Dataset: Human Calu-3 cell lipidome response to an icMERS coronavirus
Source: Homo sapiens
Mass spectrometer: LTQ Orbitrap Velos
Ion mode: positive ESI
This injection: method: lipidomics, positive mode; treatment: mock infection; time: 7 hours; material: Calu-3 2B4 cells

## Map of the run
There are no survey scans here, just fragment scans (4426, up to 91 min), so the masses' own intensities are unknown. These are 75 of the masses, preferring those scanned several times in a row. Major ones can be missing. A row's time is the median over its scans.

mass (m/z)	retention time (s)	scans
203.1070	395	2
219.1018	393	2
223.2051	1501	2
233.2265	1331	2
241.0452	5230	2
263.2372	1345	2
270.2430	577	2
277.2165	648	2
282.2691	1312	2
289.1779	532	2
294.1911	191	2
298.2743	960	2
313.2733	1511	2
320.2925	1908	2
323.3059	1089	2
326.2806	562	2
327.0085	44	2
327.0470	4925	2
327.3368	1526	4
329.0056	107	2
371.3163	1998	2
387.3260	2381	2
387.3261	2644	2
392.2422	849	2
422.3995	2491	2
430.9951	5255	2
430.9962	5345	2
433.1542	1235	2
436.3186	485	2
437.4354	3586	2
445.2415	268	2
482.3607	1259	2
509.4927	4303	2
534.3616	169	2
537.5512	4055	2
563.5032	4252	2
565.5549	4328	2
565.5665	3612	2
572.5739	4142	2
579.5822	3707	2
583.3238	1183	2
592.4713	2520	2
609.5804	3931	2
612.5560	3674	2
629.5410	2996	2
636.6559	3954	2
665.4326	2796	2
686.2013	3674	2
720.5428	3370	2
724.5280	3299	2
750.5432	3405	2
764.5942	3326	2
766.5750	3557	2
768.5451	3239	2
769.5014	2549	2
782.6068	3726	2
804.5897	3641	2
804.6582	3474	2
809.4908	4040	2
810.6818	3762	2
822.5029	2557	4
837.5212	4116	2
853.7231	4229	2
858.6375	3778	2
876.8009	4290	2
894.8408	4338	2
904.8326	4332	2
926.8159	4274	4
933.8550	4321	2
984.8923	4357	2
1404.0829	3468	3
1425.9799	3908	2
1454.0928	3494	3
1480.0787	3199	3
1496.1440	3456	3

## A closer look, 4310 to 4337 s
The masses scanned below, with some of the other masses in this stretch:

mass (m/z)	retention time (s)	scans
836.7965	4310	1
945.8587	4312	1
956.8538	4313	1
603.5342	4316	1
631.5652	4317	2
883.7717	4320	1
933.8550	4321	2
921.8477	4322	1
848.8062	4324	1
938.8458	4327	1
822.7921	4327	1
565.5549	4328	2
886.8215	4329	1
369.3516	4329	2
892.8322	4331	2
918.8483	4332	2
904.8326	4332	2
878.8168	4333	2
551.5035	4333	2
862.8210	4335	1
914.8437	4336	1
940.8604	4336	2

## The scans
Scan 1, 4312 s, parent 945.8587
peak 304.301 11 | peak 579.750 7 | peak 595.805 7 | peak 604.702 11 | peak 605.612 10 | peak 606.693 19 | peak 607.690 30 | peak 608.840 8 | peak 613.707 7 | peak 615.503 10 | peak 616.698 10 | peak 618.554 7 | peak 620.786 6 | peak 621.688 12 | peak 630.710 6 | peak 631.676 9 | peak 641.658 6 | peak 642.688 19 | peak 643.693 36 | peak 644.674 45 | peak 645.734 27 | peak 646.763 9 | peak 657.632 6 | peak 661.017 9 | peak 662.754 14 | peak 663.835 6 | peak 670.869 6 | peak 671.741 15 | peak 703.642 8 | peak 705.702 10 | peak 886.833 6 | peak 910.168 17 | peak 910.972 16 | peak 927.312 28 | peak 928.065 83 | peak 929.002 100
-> Best ion formula, uncertain: C59H113N2O6+. Another ion of the same compound would help confirm this.

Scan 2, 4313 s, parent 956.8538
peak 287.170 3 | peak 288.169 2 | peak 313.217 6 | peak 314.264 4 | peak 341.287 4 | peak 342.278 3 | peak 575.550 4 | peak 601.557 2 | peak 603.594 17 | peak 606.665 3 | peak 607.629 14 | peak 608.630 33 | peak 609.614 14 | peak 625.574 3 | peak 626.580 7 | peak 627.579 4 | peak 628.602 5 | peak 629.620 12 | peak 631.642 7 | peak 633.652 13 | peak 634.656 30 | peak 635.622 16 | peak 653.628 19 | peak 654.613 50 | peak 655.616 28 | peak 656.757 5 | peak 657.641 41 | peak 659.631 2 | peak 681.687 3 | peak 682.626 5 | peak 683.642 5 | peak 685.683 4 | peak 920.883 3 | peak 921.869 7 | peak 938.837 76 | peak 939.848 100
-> Best ion formula, uncertain: C61H112NO6+. What was isolated is the M+2 isotope of that ion.

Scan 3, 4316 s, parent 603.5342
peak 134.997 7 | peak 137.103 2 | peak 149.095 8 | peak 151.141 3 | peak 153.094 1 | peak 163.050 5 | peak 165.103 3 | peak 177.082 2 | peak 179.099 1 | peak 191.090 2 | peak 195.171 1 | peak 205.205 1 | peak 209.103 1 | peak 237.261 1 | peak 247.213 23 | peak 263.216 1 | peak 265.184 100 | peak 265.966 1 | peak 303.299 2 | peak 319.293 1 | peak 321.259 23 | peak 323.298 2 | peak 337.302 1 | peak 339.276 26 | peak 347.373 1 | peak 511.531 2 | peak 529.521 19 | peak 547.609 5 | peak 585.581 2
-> Composition C39H71O4+; not identified further. This scan alone may not settle the call.

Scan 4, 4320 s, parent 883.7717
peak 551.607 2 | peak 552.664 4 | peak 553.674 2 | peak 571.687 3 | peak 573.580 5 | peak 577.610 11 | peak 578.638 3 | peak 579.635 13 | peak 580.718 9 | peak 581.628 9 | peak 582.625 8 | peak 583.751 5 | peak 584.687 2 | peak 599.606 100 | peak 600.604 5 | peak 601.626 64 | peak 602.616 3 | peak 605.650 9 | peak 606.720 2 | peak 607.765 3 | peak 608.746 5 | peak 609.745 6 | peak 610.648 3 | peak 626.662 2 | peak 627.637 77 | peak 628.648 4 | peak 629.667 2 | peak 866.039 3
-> Composition C55H104NaO6+; not identified further. This scan alone may not settle the call.

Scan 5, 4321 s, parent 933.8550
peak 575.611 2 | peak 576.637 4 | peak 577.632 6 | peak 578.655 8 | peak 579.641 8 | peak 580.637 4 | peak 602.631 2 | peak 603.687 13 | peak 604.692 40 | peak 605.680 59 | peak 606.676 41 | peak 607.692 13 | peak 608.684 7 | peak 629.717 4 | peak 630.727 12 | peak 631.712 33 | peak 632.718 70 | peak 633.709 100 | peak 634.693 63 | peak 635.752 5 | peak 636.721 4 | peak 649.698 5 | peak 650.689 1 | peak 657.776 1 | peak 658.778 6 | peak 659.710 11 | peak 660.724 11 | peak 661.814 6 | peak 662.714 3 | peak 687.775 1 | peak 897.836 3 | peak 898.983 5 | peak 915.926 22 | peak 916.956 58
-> Best ion formula, uncertain: C58H113N2O6+. This scan alone may not settle the call.

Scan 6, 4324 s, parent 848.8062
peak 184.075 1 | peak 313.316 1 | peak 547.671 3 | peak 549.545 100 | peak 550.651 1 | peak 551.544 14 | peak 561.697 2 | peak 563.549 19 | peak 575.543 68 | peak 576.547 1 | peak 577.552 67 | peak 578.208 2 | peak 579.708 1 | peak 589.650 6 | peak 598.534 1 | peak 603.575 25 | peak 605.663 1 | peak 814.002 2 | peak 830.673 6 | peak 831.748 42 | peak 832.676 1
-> Best ion formula, uncertain: C54H106NO5+. This scan alone may not settle the call.

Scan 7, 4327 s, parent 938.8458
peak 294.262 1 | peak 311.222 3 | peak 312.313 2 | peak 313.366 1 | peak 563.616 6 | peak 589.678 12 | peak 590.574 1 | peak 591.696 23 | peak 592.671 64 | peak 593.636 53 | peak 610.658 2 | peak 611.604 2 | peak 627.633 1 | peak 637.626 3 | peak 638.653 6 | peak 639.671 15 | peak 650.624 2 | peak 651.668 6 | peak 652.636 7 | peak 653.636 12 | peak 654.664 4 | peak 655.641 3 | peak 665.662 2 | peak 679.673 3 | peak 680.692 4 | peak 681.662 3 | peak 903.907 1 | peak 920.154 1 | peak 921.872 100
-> Best ion formula, uncertain: C61H110NO5+. What was isolated is the M+2 isotope of that ion.

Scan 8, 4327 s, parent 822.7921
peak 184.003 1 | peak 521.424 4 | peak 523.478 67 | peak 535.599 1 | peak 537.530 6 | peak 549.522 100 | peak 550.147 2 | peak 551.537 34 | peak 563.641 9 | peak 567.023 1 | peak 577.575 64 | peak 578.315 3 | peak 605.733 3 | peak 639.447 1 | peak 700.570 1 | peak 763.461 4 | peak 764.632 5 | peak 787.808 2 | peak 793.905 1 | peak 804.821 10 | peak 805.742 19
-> Best ion formula, uncertain: C52H104NO5+. This scan alone may not settle the call.

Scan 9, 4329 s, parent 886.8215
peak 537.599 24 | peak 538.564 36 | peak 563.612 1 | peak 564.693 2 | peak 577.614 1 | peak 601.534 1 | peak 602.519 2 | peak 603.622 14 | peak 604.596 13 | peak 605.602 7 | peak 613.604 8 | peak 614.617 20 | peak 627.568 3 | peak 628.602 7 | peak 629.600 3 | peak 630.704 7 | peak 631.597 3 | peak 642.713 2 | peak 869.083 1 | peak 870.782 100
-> Best ion formula, uncertain: C57H108NO5+. This scan alone may not settle the call.

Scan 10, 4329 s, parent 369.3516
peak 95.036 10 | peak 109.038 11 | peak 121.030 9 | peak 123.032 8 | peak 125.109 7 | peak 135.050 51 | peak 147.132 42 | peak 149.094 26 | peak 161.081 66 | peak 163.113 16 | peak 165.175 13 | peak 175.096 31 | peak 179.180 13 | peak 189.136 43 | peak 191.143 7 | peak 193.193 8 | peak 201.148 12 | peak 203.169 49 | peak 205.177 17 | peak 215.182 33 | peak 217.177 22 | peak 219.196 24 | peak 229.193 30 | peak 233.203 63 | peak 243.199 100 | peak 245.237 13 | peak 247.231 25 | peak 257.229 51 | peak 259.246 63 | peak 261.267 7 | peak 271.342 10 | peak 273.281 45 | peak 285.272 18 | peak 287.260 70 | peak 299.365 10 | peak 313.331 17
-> Best ion formula, uncertain: C27H45+. This scan alone may not settle the call. Much of the strong signal is not assigned to this ion.

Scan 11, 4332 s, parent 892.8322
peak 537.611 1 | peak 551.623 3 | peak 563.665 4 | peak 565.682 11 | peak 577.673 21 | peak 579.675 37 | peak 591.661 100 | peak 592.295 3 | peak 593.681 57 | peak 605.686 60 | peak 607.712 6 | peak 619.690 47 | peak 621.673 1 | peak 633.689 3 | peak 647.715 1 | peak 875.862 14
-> Best ion formula, uncertain: C56H110NO6+.

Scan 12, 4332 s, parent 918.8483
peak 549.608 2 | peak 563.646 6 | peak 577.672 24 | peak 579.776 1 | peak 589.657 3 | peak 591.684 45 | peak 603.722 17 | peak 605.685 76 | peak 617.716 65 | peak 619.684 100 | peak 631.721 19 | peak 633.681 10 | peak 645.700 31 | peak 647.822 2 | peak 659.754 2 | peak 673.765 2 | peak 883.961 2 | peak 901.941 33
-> Best ion formula, uncertain: C58H112NO6+. This scan alone may not settle the call.

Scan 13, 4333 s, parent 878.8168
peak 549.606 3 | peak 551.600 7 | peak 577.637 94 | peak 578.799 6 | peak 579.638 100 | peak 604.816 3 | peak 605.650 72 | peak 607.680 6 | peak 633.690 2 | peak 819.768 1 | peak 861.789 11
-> Best ion formula, uncertain: C55H108NO6+.

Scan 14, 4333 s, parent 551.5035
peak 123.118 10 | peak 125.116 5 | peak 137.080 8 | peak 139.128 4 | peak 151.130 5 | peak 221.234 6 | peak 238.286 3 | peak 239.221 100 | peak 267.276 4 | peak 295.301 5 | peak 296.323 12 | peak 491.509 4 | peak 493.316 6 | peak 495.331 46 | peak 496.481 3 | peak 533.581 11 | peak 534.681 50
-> Composition C35H67O4+; not identified further. This scan alone may not settle the call.

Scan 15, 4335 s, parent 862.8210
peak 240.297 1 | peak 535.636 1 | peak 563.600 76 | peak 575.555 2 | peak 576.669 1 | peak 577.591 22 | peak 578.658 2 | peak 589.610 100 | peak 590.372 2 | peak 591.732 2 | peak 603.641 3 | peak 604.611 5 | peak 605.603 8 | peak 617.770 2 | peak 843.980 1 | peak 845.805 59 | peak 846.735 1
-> Best ion formula, uncertain: C55H108NO5+. This scan alone may not settle the call.

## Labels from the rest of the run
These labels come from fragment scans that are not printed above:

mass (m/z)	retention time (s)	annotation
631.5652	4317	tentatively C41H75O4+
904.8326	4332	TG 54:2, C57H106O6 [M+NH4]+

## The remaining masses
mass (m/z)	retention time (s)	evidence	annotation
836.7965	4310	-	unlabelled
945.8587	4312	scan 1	tentatively C59H113N2O6+
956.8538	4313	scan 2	perhaps an isotope peak of C61H112NO6+
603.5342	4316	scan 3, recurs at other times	probably C39H71O4+ (perhaps background, or a peak's tail)
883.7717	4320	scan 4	probably C55H104NaO6+
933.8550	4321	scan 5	tentatively C58H113N2O6+
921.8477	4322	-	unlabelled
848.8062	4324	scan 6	tentatively C54H106NO5+
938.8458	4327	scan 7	perhaps an isotope peak of C61H110NO5+
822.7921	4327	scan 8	tentatively C52H104NO5+
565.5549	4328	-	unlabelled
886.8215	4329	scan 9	tentatively C57H108NO5+
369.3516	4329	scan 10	tentatively C27H45+ (the spectrum may be mixed)
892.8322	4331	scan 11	tentatively C56H110NO6+
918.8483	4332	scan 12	tentatively C58H112NO6+
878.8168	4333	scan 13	tentatively C55H108NO6+
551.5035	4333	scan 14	probably C35H67O4+
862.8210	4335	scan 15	tentatively C55H108NO5+
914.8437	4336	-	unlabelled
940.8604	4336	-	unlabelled